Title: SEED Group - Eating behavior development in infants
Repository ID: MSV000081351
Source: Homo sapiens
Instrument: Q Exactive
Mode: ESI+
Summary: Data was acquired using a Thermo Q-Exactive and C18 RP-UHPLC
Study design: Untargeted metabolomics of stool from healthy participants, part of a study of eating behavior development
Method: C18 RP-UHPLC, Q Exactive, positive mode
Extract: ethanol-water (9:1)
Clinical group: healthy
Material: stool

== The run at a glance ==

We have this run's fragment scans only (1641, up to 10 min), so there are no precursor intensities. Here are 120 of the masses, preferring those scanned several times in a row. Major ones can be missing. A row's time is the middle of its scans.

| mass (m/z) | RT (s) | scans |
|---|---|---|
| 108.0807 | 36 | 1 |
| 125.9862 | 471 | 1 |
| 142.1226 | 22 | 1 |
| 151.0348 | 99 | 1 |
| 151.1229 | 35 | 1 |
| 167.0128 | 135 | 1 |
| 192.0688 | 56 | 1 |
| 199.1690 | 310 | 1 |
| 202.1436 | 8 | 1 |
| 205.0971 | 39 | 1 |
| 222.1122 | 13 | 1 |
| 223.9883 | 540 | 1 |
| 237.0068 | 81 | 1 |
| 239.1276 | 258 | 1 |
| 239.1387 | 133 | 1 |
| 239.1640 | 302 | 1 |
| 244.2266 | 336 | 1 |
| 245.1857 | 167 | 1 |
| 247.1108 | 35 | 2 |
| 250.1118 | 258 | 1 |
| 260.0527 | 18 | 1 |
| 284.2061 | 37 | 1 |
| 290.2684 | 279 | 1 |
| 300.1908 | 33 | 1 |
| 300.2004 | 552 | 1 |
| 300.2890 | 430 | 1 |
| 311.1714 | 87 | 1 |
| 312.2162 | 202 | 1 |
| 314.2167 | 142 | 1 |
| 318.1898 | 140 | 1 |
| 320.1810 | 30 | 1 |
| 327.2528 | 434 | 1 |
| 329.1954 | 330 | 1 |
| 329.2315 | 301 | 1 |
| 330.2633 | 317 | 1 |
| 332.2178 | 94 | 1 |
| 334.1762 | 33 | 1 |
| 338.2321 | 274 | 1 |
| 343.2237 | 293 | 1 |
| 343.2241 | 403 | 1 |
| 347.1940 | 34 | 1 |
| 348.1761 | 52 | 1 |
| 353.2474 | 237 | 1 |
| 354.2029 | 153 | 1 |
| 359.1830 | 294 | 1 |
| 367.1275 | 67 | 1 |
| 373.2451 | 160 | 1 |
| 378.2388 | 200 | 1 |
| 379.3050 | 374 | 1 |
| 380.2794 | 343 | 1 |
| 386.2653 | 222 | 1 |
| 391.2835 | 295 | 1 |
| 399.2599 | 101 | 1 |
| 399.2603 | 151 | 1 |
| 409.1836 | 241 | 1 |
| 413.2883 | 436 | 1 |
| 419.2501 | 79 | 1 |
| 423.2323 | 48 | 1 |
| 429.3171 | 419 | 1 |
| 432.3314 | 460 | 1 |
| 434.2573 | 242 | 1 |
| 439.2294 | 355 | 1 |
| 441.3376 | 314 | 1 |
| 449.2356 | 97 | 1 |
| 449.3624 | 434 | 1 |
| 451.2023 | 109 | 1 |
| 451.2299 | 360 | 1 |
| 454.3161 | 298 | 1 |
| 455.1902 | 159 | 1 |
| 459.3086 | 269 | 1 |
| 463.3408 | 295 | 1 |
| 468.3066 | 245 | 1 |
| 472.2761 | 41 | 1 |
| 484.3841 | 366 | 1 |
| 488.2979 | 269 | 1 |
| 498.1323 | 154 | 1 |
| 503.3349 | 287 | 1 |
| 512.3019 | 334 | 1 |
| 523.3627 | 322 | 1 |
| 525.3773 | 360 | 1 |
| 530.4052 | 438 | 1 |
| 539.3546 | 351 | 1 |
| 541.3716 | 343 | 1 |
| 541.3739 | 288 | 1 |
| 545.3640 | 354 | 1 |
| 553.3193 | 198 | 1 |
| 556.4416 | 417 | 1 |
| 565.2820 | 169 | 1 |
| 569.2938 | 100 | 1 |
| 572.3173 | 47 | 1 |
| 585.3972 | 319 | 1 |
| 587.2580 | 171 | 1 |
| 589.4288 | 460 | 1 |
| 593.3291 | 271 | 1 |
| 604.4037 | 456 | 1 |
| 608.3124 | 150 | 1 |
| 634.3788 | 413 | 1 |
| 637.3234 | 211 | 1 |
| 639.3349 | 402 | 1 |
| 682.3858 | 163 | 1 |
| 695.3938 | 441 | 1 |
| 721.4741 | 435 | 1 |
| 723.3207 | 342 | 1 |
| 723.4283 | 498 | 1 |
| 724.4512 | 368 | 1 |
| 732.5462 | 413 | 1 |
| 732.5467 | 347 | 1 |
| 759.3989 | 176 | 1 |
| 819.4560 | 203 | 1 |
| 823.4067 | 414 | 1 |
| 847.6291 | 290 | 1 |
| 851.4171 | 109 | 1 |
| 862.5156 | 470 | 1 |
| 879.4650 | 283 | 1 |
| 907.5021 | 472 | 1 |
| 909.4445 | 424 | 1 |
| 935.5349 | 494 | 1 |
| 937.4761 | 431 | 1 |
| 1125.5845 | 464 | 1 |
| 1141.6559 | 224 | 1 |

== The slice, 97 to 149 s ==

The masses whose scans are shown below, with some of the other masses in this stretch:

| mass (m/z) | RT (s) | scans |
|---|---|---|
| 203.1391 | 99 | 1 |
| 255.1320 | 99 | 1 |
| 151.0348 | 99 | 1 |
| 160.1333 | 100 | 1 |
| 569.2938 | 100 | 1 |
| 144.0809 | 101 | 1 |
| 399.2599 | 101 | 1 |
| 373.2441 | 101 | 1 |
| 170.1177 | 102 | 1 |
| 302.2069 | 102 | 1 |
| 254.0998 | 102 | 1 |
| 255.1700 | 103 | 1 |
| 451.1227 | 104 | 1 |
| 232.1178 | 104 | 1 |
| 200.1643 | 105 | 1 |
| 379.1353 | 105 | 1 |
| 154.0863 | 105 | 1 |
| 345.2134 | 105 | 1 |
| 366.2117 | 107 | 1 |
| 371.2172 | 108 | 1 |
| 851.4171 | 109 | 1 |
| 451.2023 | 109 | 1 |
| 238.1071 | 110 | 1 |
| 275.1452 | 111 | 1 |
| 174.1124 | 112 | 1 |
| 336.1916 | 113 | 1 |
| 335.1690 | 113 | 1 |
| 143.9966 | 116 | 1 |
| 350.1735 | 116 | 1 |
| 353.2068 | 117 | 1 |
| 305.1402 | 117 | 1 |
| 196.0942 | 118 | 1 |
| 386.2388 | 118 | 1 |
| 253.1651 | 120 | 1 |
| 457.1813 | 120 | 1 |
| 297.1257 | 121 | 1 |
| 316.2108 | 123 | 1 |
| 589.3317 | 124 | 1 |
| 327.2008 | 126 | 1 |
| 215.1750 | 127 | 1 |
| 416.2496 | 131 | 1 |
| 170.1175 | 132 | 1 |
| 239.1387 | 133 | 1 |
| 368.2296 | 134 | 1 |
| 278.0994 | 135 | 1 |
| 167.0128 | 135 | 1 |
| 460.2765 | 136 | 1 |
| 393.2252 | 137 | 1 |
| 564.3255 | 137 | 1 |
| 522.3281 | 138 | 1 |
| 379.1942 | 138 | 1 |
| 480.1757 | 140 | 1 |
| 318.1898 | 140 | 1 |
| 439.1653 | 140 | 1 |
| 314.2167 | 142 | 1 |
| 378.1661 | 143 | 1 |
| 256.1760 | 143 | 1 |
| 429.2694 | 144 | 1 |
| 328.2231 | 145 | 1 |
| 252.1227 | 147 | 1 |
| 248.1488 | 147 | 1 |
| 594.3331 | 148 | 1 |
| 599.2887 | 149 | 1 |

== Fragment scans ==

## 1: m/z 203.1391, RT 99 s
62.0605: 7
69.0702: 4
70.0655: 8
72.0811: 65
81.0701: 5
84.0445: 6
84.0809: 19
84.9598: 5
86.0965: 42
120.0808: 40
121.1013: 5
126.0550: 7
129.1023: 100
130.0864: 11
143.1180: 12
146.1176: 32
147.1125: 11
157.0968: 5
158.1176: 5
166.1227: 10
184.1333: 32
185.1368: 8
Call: Ion C9H19N2O3+, likely [M+H]+ of C9H18N2O3; structure open. (p = 0.93). Class: Carboxylic acids and derivatives.
Assigned peaks: 62.0605 C2H8NO+; 69.0702 C5H9+; 70.0655 C4H8N+; 72.0811 C4H10N+; 81.0701 C6H9+; 84.0445 C4H6NO+; 84.0809 C5H10N+; 86.0965 C5H12N+; 120.0808 C8H10N+; 126.0550 C6H8NO2+; 129.1023 C6H13N2O+ (loss of C3H6O2); 130.0864 C6H12NO2+ (loss of C3H7NO); 143.1180 C7H15N2O+ (loss of C2H4O2); 146.1176 C7H16NO2+ (loss of C2H3NO); 147.1125 C6H15N2O2+ (loss of C3H4O); 157.0968 C7H13N2O2+ (loss of C2H6O); 158.1176 C8H16NO2+ (loss of CH3NO)

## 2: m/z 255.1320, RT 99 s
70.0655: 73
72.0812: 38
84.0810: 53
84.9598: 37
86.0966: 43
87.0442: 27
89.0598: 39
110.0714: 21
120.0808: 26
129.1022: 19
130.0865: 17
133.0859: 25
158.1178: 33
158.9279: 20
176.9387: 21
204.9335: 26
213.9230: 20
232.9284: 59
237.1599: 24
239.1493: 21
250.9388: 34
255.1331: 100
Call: Small ions: 158.1178 C8H16NO2+, 133.0859 C6H13O3+, 130.0865 C6H12NO2+, 129.1022 C6H13N2O+, 89.0598 C4H9O2+, 87.0442 C4H7O2+, 86.0966 C5H12N+, 84.0810 C5H10N+, 72.0812 C4H10N+, 70.0655 C4H8N+. No formula scored well. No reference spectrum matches.

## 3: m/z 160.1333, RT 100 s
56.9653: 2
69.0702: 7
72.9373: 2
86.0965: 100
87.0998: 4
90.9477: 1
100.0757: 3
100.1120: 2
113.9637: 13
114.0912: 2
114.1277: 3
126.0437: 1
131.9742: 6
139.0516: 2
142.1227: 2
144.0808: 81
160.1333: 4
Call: Ion formula C8H18NO2+; adduct and structure open. (p = 1.00).
Assigned peaks: 69.0702 C5H9+ (loss of C3H9NO2); 86.0965 C5H12N+ (loss of C3H6O2); 160.1333 C8H18NO2+ precursor

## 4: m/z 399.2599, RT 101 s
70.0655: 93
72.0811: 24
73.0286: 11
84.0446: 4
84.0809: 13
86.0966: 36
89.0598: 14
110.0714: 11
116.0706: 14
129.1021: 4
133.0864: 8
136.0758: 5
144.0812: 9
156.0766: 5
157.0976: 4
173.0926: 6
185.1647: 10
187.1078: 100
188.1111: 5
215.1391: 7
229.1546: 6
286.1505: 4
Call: Ion C19H35N4O5+, likely [M+H]+ of C19H34N4O5; structure open. (p = 0.96). Class: Polypeptides.
Chance of each structure for C19H34N4O5 [M+H]+: CC(C)CC(N)C(=O)NC(C(=O)N1CCCC1C(=O)NC(C)C(=O)O)C(C)C (in silico), p=0.06; CCC(C)C(N)C(=O)NC(C(=O)N1CCCC1C(=O)NC(C)C(=O)O)C(C)C (in silico), p=0.04; CCC(C)C(NC(=O)C(N)C(C)C)C(=O)N1CCCC1C(=O)NC(C)C(=O)O (in silico), p=0.04; none of these, p=0.86
Assigned peaks: 70.0655 C4H8N+; 72.0811 C4H10N+; 73.0286 C3H5O2+; 84.0809 C5H10N+; 86.0966 C5H12N+; 110.0714 C5H8N3+; 116.0706 C5H10NO2+; 129.1021 C6H13N2O+; 136.0758 C8H10NO+; 144.0812 C10H10N+; 156.0766 C6H10N3O2+; 173.0926 C7H13N2O3+; 185.1647 C10H21N2O+; 187.1078 C8H15N2O3+; 215.1391 C10H19N2O3+; 229.1546 C11H21N2O3+

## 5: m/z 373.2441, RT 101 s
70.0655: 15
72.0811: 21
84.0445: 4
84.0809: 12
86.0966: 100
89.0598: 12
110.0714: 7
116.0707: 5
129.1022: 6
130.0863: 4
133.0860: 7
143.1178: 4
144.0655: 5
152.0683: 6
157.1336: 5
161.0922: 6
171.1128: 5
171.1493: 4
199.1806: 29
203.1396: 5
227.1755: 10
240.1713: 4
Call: Ion C17H33N4O5+, likely [M+H]+ of C17H32N4O5; structure open. (p = 0.90). Class: Polypeptides.
Chance of each structure for C17H32N4O5 [M+H]+: CCC(C)C(NC(=O)C(C)NC(=O)C(N)C(C)C)C(=O)NC(C)C(=O)O, p=0.09; CCC(C)C(NC(=O)C(NC(=O)C(C)N)C(C)C)C(=O)NC(C)C(=O)O, p=0.06; CCC(C)C(NC(=O)CN)C(=O)NC(CC(C)C)C(=O)NC(C)C(=O)O, p=0.05; none of these, p=0.80
Assigned peaks: 70.0655 C4H8N+; 72.0811 C4H10N+; 84.0445 C4H6NO+; 84.0809 C5H10N+; 86.0966 C5H12N+; 110.0714 C5H8N3+; 116.0707 C5H10NO2+; 129.1022 C6H13N2O+; 144.0655 C6H10NO3+; 157.1336 C8H17N2O+; 161.0922 C6H13N2O3+; 171.1128 C8H15N2O2+; 171.1493 C9H19N2O+; 199.1806 C11H23N2O+; 203.1396 C9H19N2O3+; 227.1755 C12H23N2O2+; 240.1713 C12H22N3O2+

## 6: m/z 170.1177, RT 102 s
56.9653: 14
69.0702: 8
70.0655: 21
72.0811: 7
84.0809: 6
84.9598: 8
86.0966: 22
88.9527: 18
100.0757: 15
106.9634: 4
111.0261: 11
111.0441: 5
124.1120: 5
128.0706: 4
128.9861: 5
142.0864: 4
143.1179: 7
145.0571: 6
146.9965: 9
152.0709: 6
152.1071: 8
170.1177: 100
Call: Ion formula C9H16NO2+; adduct and structure open. (p = 0.96).
Assigned peaks: 69.0702 C5H9+; 70.0655 C4H8N+; 72.0811 C4H10N+ (loss of C5H6O2); 84.0809 C5H10N+ (loss of C4H6O2); 86.0966 C5H12N+ (loss of C4H4O2); 100.0757 C5H10NO+ (loss of C4H6O); 111.0441 C6H7O2+ (loss of C3H9N); 124.1120 C8H14N+ (loss of CH2O2); 128.0706 C6H10NO2+ (loss of C3H6); 142.0864 C7H12NO2+ (loss of C2H4); 152.1071 C9H14NO+ (loss of H2O); 170.1177 C9H16NO2+ precursor

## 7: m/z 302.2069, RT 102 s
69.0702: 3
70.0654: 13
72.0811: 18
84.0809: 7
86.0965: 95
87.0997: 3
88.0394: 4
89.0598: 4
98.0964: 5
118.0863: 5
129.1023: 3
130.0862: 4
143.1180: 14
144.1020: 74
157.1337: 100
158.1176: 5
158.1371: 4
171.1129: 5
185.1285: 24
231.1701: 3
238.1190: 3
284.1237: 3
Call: Ion C14H28N3O4+, likely [M+H]+ of C14H27N3O4; structure open. (p = 0.96).
Chance of each structure for C14H27N3O4 [M+H]+: Ala-Ile-Val, CCC(C)C(NC(=O)C(C)N)C(=O)NC(C(=O)O)C(C)C, p=0.10; Ala-Leu-Val, CC(C)CC(NC(=O)C(C)N)C(=O)NC(C(=O)O)C(C)C, p=0.05; none of these, p=0.85
Assigned peaks: 70.0654 C4H8N+; 72.0811 C4H10N+; 84.0809 C5H10N+; 86.0965 C5H12N+; 88.0394 C3H6NO2+; 98.0964 C6H12N+; 118.0863 C5H12NO2+; 143.1180 C7H15N2O+; 144.1020 C7H14NO2+; 157.1337 C8H17N2O+; 158.1176 C8H16NO2+; 171.1129 C8H15N2O2+; 185.1285 C9H17N2O2+

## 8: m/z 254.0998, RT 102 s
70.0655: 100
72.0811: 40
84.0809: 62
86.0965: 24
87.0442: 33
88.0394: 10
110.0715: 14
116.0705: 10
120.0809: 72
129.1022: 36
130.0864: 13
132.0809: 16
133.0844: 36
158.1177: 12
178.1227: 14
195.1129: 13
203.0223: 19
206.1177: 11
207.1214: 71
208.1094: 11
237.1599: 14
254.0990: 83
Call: Ion C10H17NNaO5+, likely [M+Na]+ of C10H17NO5; structure open. (p = 0.92). Class: Carboxylic acids and derivatives. This ion alone may not settle the call.
Assigned peaks: 70.0655 C4H8N+; 72.0811 C4H10N+; 84.0809 C5H10N+; 86.0965 C5H12N+; 87.0442 C4H7O2+; 88.0394 C3H6NO2+; 116.0705 C5H10NO2+; 120.0809 C8H10N+; 130.0864 C6H12NO2+; 132.0809 C9H10N+; 158.1177 C8H16NO2+ (loss of C2HNaO3); 254.0990 C10H17NNaO5+ precursor

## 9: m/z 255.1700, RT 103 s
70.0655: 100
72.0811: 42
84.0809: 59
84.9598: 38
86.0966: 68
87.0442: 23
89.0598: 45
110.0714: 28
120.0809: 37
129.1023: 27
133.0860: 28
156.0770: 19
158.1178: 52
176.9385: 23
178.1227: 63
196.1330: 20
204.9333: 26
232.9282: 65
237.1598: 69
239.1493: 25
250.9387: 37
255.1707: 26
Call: Best ion formula, uncertain: C13H23N2O3+. (p = 0.57).
Assigned peaks: 70.0655 C4H8N+; 72.0811 C4H10N+; 84.0809 C5H10N+; 86.0966 C5H12N+; 87.0442 C4H7O2+; 120.0809 C8H10N+; 129.1023 C6H13N2O+; 158.1178 C8H16NO2+ (loss of C5H7NO); 178.1227 C11H16NO+ (loss of C2H7NO2); 196.1330 C11H18NO2+ (loss of C2H5NO); 237.1598 C13H21N2O2+ (loss of H2O); 255.1707 C13H23N2O3+ precursor

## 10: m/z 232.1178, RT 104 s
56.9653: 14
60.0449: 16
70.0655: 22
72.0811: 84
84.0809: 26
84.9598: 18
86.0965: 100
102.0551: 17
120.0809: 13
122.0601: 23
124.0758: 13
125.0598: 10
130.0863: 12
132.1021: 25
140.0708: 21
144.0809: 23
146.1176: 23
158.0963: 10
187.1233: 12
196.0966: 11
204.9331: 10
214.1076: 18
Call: Elutes with scan 8, and together they fit one molecule, C10H17NO5, as [M+Na]+ there and [M+H]+ here. The ion is then C10H18NO5+.
Chance of each structure for C10H17NO5 [M+H]+: 2-(2-carboxypropanoylamino)-3-methylpentanoic acid, CCC(C)C(NC(=O)C(C)C(=O)O)C(=O)O, p=0.05; 2-(3-carboxypropanoylamino)-3-methylpentanoic acid, CCC(C)C(NC(=O)CCC(=O)O)C(=O)O, p=0.04; CC(C)CC(=O)NC(CCC(=O)O)C(=O)O, p=0.03; none of these, p=0.88
Assigned peaks: 60.0449 C2H6NO+; 70.0655 C4H8N+; 72.0811 C4H10N+; 84.0809 C5H10N+; 86.0965 C5H12N+; 102.0551 C4H8NO2+; 120.0809 C8H10N+; 122.0601 C7H8NO+; 124.0758 C7H10NO+; 125.0598 C7H9O2+; 130.0863 C6H12NO2+; 132.1021 C6H14NO2+; 140.0708 C7H10NO2+ (loss of C3H8O3); 146.1176 C7H16NO2+ (loss of C3H2O3); 196.0966 C10H14NO3+ (loss of 2 H2O); 214.1076 C10H16NO4+ (loss of H2O)

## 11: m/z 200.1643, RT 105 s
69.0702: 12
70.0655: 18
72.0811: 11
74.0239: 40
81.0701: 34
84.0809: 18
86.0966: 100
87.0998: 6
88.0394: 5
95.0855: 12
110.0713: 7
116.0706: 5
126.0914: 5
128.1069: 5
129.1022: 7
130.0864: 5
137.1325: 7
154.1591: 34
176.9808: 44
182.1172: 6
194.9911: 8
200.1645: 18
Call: Ion C11H22NO2+, likely [M+H]+ of C11H21NO2; structure open. (p = 0.91).
Chance of each structure for C11H21NO2 [M+H]+: 2-aminoundec-5-enoic acid, CCCCCC=CCCC(N)C(=O)O, p=0.11; CC(C)=CCCC(C)CC(N)C(=O)O (in silico), p=0.06; none of these, p=0.83
Assigned peaks: 69.0702 C5H9+; 70.0655 C4H8N+; 72.0811 C4H10N+; 74.0239 C2H4NO2+; 81.0701 C6H9+; 84.0809 C5H10N+; 86.0966 C5H12N+; 88.0394 C3H6NO2+; 95.0855 C7H11+; 116.0706 C5H10NO2+ (loss of C6H12); 126.0914 C7H12NO+ (loss of C4H10O); 128.1069 C7H14NO+ (loss of C4H8O); 130.0864 C6H12NO2+ (loss of C5H10); 137.1325 C10H17+ (loss of CH5NO2); 154.1591 C10H20N+ (loss of CH2O2); 200.1645 C11H22NO2+ precursor

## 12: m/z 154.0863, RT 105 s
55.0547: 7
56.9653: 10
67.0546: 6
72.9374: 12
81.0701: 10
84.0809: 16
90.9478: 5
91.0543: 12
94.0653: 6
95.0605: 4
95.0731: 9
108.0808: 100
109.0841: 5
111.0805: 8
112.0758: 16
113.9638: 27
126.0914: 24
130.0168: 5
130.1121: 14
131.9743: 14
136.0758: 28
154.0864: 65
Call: Ion formula C8H12NO2+; adduct and structure open. (p = 0.99).
Assigned peaks: 55.0547 C4H7+ (loss of C4H5NO2); 67.0546 C5H7+ (loss of C3H5NO2); 81.0701 C6H9+ (loss of C2H3NO2); 84.0809 C5H10N+ (loss of C3H2O2); 91.0543 C7H7+ (loss of CH5NO2); 94.0653 C6H8N+ (loss of C2H4O2); 108.0808 C7H10N+ (loss of CH2O2); 111.0805 C7H11O+ (loss of HNCO); 112.0758 C6H10NO+ (loss of C2H2O); 126.0914 C7H12NO+ (loss of CO); 136.0758 C8H10NO+ (loss of H2O); 154.0864 C8H12NO2+ precursor

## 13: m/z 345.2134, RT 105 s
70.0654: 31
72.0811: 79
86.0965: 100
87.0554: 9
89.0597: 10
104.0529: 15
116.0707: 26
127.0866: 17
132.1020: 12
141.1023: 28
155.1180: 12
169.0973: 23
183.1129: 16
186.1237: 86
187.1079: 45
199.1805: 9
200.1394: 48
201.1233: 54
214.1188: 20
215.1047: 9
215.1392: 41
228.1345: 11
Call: Ion C15H29N4O5+, likely [M+H]+ of C15H28N4O5; structure open. (p = 0.97).
Assigned peaks: 70.0654 C4H8N+; 72.0811 C4H10N+; 86.0965 C5H12N+; 87.0554 C3H7N2O+; 89.0597 C4H9O2+; 116.0707 C5H10NO2+; 127.0866 C6H11N2O+; 132.1020 C6H14NO2+; 141.1023 C7H13N2O+; 155.1180 C8H15N2O+; 169.0973 C8H13N2O2+; 183.1129 C9H15N2O2+; 186.1237 C8H16N3O2+; 187.1079 C8H15N2O3+; 199.1805 C11H23N2O+; 200.1394 C9H18N3O2+; 201.1233 C9H17N2O3+; 214.1188 C9H16N3O3+; 215.1392 C10H19N2O3+; 228.1345 C10H18N3O3+

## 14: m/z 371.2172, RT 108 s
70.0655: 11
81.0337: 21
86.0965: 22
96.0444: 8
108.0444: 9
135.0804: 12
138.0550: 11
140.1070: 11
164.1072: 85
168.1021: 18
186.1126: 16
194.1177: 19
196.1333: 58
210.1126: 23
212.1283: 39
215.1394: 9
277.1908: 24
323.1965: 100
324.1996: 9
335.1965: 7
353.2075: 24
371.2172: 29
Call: Best ion formula, uncertain: C18H31N2O6+. (p = 0.78).
Assigned peaks: 70.0655 C4H8N+; 81.0337 C5H5O+; 86.0965 C5H12N+; 96.0444 C5H6NO+; 108.0444 C6H6NO+; 135.0804 C9H11O+; 138.0550 C7H8NO2+; 140.1070 C8H14NO+; 164.1072 C10H14NO+; 168.1021 C9H14NO2+; 186.1126 C9H16NO3+; 194.1177 C11H16NO2+; 196.1333 C11H18NO2+; 210.1126 C11H16NO3+; 212.1283 C11H18NO3+; 215.1394 C10H19N2O3+; 277.1908 C16H25N2O2+ (loss of C2H6O4); 323.1965 C17H27N2O4+ (loss of CH4O2); 335.1965 C18H27N2O4+ (loss of 2 H2O); 353.2075 C18H29N2O5+ (loss of H2O); 371.2172 C18H31N2O6+ precursor

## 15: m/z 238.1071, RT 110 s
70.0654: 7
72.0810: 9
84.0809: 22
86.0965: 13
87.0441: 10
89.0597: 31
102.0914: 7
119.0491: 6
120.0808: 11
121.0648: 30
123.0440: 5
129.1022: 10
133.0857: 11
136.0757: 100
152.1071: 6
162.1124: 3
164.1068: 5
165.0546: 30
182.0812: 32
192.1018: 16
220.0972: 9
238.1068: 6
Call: [M+H]+ of C12H15NO4; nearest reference CCC(=O)NC(Cc1ccc(O)cc1)C(=O)O, or a close isomer.
Assigned peaks: 70.0654 C4H8N+; 72.0810 C4H10N+; 84.0809 C5H10N+; 86.0965 C5H12N+; 87.0441 C4H7O2+; 89.0597 C4H9O2+; 119.0491 C8H7O+; 120.0808 C8H10N+; 121.0648 C8H9O+; 123.0440 C7H7O2+; 133.0857 C6H13O3+; 136.0757 C8H10NO+; 165.0546 C9H9O3+ (loss of C3H7NO); 182.0812 C9H12NO3+ (loss of C3H4O); 192.1018 C11H14NO2+ (loss of CH2O2); 220.0972 C12H14NO3+ (loss of H2O); 238.1068 C12H16NO4+ precursor

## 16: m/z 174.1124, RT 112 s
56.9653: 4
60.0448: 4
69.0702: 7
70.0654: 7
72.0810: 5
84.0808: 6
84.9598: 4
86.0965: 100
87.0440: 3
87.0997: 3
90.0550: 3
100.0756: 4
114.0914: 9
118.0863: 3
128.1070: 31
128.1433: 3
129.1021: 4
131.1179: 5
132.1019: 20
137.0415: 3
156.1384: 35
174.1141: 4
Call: Ion C8H16NO3+, likely [M+H]+ of C8H15NO3; structure open. (p = 0.96). Class: Carboxylic acids and derivatives.
Chance of each structure for C8H15NO3 [M+H]+: N-acetyl-l-leucine, CC(=O)NC(CC(C)C)C(=O)O, p=0.14; N-Acetyl-allo-isoleucine, CCC(C)C(NC(C)=O)C(=O)O, p=0.09; N-acetyl-d-norleucine, CCCCC(NC(C)=O)C(=O)O, p=0.08; none of these, p=0.69
Assigned peaks: 69.0702 C5H9+; 70.0654 C4H8N+; 72.0810 C4H10N+; 84.0808 C5H10N+ (loss of C3H6O3); 86.0965 C5H12N+ (loss of C3H4O3); 114.0914 C6H12NO+ (loss of C2H4O2); 128.1070 C7H14NO+ (loss of CH2O2); 132.1019 C6H14NO2+ (loss of C2H2O); 174.1141 C8H16NO3+ precursor

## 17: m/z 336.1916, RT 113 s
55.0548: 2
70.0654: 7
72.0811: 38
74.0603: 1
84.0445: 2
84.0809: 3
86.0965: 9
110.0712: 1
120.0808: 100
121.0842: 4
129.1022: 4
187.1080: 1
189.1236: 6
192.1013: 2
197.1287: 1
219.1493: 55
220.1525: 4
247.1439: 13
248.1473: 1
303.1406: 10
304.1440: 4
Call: Ion C17H26N3O4+, likely [M+H]+ of C17H25N3O4; structure open. (p = 1.00).
Chance of each structure for C17H25N3O4 [M+H]+: Phe-Val-Ala, CC(NC(=O)C(NC(=O)C(N)Cc1ccccc1)C(C)C)C(=O)O, p=0.45; Phe-Ala-Val, CC(NC(=O)C(N)Cc1ccccc1)C(=O)NC(C(=O)O)C(C)C, p=0.08; none of these, p=0.47
Assigned peaks: 70.0654 C4H8N+; 72.0811 C4H10N+; 86.0965 C5H12N+; 120.0808 C8H10N+; 189.1236 C8H17N2O3+; 219.1493 C13H19N2O+; 247.1439 C14H19N2O2+ (loss of C3H7NO2)

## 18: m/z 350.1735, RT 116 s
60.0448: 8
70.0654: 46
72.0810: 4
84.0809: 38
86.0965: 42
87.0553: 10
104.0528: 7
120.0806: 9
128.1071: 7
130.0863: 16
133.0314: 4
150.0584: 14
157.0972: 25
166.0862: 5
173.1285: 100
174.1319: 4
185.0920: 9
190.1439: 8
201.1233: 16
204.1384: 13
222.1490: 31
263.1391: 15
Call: Ion C14H28N3O5S+, likely [M+H]+ of C14H27N3O5S; structure open. (p = 0.97). Class: Carboxylic acids and derivatives.
Assigned peaks: 60.0448 C2H6NO+; 70.0654 C4H8N+; 72.0810 C4H10N+; 84.0809 C5H10N+; 86.0965 C5H12N+; 87.0553 C3H7N2O+; 104.0528 C4H10NS+; 120.0806 C8H10N+; 128.1071 C7H14NO+; 130.0863 C6H12NO2+; 133.0314 C5H9O2S+; 150.0584 C5H12NO2S+; 157.0972 C7H13N2O2+; 166.0862 C9H12NO2+; 173.1285 C8H17N2O2+; 185.0920 C8H13N2O3+; 190.1439 C9H20NO3+; 201.1233 C9H17N2O3+; 204.1384 C13H18NO+; 222.1490 C13H20NO2+; 263.1391 C14H19N2O3+

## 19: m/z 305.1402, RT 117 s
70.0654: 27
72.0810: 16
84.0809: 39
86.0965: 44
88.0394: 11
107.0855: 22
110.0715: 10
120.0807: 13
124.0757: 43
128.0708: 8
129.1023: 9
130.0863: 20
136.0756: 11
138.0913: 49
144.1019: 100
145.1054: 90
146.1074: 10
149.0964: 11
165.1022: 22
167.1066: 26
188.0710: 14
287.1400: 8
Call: Small ions: 165.1022 C9H13N2O+, 149.0964 C10H13O+, 138.0913 C8H12NO+, 136.0756 C8H10NO+, 124.0757 C7H10NO+, 120.0807 C8H10N+, 107.0855 C8H11+, 88.0394 C3H6NO2+, 86.0965 C5H12N+, 84.0809 C5H10N+, 72.0810 C4H10N+, 70.0654 C4H8N+. No formula scored well. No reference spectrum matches.

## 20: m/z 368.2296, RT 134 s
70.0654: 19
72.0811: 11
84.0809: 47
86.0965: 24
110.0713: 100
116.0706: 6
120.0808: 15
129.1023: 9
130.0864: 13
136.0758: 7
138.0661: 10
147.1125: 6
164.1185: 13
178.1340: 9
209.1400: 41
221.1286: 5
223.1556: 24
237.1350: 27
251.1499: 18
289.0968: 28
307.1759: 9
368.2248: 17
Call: Ion C17H30N5O4+, likely [M+H]+ of C17H29N5O4; structure open. (p = 0.96).
Chance of each structure for C17H29N5O4 [M+H]+: CCC(C)C(NC(=O)C(NC(=O)C(N)Cc1cnc[nH]1)C(C)C)C(=O)O, p=0.17; CC(C)CC(NC(=O)C(NC(=O)C(N)Cc1cnc[nH]1)C(C)C)C(=O)O, p=0.06; none of these, p=0.77
Assigned peaks: 70.0654 C4H8N+; 72.0811 C4H10N+; 84.0809 C5H10N+; 86.0965 C5H12N+; 110.0713 C5H8N3+; 116.0706 C5H10NO2+; 120.0808 C8H10N+; 129.1023 C6H13N2O+; 130.0864 C6H12NO2+; 136.0758 C8H10NO+; 138.0661 C6H8N3O+; 147.1125 C6H15N2O2+; 164.1185 C9H14N3+; 178.1340 C10H16N3+; 209.1400 C10H17N4O+; 221.1286 C12H17N2O2+; 223.1556 C11H19N4O+; 237.1350 C11H17N4O2+; 251.1499 C12H19N4O2+; 307.1759 C15H23N4O3+ (loss of C2H7NO); 368.2248 C17H30N5O4+ precursor

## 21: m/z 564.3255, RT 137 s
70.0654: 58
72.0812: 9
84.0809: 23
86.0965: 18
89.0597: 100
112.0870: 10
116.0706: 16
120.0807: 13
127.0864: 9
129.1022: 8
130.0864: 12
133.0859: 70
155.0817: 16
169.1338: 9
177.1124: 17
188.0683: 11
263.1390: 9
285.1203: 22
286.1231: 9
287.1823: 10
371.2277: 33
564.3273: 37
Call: Small ions: 169.1338 C9H17N2O+, 155.0817 C7H11N2O2+, 133.0859 C6H13O3+, 130.0864 C6H12NO2+, 129.1022 C6H13N2O+, 120.0807 C8H10N+, 116.0706 C5H10NO2+, 112.0870 C5H10N3+, 89.0597 C4H9O2+, 86.0965 C5H12N+, 84.0809 C5H10N+, 72.0812 C4H10N+, 70.0654 C4H8N+. No formula scored well. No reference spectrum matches.

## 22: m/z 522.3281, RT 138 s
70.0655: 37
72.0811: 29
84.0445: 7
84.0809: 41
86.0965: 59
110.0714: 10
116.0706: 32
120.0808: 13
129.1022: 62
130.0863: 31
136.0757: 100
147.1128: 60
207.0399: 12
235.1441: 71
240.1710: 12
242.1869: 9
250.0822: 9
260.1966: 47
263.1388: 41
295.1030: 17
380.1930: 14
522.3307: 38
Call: Small ions: 147.1128 C6H15N2O2+, 136.0757 C8H10NO+, 130.0863 C6H12NO2+, 129.1022 C6H13N2O+, 120.0808 C8H10N+, 116.0706 C5H10NO2+, 110.0714 C5H8N3+, 86.0965 C5H12N+, 84.0809 C5H10N+, 84.0445 C4H6NO+, 72.0811 C4H10N+, 70.0655 C4H8N+. Ranked ion formulas (unconfirmed): C26H44N5O6+, score 0.16. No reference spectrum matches.

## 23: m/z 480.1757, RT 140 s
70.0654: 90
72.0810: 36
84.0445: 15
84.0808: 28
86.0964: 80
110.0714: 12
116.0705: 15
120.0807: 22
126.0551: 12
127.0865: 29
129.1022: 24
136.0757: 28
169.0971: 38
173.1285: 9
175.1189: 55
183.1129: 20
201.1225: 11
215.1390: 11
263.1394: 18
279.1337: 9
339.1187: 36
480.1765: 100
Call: Small ions: 173.1285 C8H17N2O2+, 169.0971 C8H13N2O2+, 136.0757 C8H10NO+, 129.1022 C6H13N2O+, 127.0865 C6H11N2O+, 126.0551 C6H8NO2+, 120.0807 C8H10N+, 116.0705 C5H10NO2+, 110.0714 C5H8N3+, 86.0964 C5H12N+, 84.0808 C5H10N+, 84.0445 C4H6NO+, 72.0810 C4H10N+, 70.0654 C4H8N+. Ranked ion formulas (unconfirmed): C17H30N5O9S+, score 0.15. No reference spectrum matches.

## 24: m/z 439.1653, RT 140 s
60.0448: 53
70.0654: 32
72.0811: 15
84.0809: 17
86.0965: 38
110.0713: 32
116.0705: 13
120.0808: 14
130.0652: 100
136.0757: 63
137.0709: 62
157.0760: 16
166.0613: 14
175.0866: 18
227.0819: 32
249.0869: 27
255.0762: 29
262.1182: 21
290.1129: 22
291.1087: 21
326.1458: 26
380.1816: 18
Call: Ion C19H27N4O6S+, likely [M+H]+ of C19H26N4O6S; structure open. (p = 0.85).
Chance of each structure for C19H26N4O6S [M+H]+: CSCCC(NC(=O)C(CC1(O)C=Nc2ccccc21)NC(=O)C(N)CO)C(=O)O (in silico), p=0.12; none of these, p=0.88
Assigned peaks: 60.0448 C2H6NO+; 70.0654 C4H8N+; 72.0811 C4H10N+; 84.0809 C5H10N+; 86.0965 C5H12N+; 110.0713 C5H8N3+; 116.0705 C5H10NO2+; 120.0808 C8H10N+; 130.0652 C9H8N+; 136.0757 C8H10NO+; 137.0709 C7H9N2O+; 157.0760 C10H9N2+; 166.0613 C7H8N3O2+; 175.0866 C10H11N2O+; 249.0869 C12H13N2O4+; 262.1182 C13H16N3O3+; 290.1129 C14H16N3O4+; 291.1087 C13H15N4O4+; 326.1458 C15H22N2O6+•; 380.1816 C18H26N3O6+ (loss of CHNS)

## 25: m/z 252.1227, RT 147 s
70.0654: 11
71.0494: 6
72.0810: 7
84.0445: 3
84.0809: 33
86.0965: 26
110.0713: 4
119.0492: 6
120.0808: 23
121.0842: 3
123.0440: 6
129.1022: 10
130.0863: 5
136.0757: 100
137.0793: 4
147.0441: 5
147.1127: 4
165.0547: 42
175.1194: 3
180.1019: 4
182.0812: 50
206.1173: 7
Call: Tentative: Tyr-C4:0 (C13H17NO4, [M+H]+), CCCC(=O)NC(Cc1ccc(O)cc1)C(=O)O, or a close isomer.
Assigned peaks: 70.0654 C4H8N+; 71.0494 C4H7O+; 72.0810 C4H10N+; 84.0445 C4H6NO+; 84.0809 C5H10N+; 86.0965 C5H12N+; 119.0492 C8H7O+; 120.0808 C8H10N+; 123.0440 C7H7O2+; 130.0863 C6H12NO2+; 136.0757 C8H10NO+; 147.0441 C9H7O2+; 165.0547 C9H9O3+ (loss of C4H9NO); 182.0812 C9H12NO3+ (loss of C4H6O); 206.1173 C12H16NO2+ (loss of CH2O2)

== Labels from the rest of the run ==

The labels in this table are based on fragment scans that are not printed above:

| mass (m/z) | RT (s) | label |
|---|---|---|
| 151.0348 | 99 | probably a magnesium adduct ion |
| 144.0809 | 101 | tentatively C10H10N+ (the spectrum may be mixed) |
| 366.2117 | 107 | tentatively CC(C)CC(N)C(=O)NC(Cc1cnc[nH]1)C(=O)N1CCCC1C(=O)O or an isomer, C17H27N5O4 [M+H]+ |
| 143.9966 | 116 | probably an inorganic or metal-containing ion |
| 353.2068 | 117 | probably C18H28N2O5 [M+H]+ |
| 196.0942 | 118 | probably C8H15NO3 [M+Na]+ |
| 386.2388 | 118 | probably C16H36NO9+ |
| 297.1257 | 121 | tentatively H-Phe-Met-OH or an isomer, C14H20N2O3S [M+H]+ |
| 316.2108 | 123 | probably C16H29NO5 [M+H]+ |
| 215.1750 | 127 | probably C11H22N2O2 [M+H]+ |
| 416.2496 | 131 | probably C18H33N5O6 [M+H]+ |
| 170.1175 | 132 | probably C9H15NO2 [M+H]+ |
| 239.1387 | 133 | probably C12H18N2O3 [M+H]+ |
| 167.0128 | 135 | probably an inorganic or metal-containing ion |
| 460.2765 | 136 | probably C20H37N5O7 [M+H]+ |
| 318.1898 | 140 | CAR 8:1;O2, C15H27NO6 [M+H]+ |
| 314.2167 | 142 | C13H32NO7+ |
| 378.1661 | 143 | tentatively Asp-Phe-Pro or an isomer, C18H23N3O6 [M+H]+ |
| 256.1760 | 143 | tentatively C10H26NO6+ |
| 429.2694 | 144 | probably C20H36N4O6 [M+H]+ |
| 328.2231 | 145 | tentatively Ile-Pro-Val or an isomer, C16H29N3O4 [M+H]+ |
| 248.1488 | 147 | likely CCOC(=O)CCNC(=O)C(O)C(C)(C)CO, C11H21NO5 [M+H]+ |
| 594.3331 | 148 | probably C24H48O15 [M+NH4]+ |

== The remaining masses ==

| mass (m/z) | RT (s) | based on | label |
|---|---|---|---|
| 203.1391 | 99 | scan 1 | probably C9H18N2O3 [M+H]+ |
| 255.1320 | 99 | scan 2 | unknown |
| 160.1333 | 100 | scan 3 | C8H18NO2+ |
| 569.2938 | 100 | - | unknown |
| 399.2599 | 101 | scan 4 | probably C19H34N4O5 [M+H]+ |
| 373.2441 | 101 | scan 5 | probably C17H32N4O5 [M+H]+ |
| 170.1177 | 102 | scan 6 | C9H16NO2+ |
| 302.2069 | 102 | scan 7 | probably C14H27N3O4 [M+H]+ |
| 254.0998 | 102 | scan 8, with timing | probably [M+Na]+ of the molecule that gives 232.1178 (C10H17NO5) |
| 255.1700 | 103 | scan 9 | tentatively C13H23N2O3+ |
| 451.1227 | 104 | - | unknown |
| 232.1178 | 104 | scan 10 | probably C10H17NO5 [M+H]+ |
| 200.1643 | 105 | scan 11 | probably C11H21NO2 [M+H]+ |
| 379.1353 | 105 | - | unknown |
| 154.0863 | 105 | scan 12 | C8H12NO2+ |
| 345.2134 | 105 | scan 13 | probably C15H28N4O5 [M+H]+ |
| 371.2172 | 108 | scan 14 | tentatively C18H31N2O6+ |
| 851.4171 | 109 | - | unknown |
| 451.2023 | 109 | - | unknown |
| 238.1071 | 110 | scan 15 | tentatively CCC(=O)NC(Cc1ccc(O)cc1)C(=O)O or an isomer, C12H15NO4 [M+H]+ |
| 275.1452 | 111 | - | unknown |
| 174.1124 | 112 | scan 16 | probably C8H15NO3 [M+H]+ |
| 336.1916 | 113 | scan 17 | probably C17H25N3O4 [M+H]+ |
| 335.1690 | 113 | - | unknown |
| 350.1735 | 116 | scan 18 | probably C14H27N3O5S [M+H]+ |
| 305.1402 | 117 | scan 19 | unknown |
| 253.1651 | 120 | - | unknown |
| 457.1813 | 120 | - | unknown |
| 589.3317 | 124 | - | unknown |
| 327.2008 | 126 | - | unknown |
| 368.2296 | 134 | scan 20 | probably C17H29N5O4 [M+H]+ |
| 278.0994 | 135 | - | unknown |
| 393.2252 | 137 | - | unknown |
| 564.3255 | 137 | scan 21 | unknown |
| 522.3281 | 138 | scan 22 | unknown |
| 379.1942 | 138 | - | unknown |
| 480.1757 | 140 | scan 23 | unknown |
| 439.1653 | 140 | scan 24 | probably C19H26N4O6S [M+H]+ |
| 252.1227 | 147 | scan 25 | tentatively Tyr-C4:0 or an isomer, C13H17NO4 [M+H]+ |
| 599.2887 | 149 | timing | probably [M+Na]+ of the molecule that gives 594.3331 (C24H48O15) |

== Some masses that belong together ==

- At 104 s, 2 masses probably come from one molecule, C10H17NO5: 232.1178 [M+H]+ and 254.0998 [M+Na]+.
- At 148 s, 2 masses probably come from one molecule, C24H48O15: 594.3331 [M+NH4]+ and 599.2887 [M+Na]+.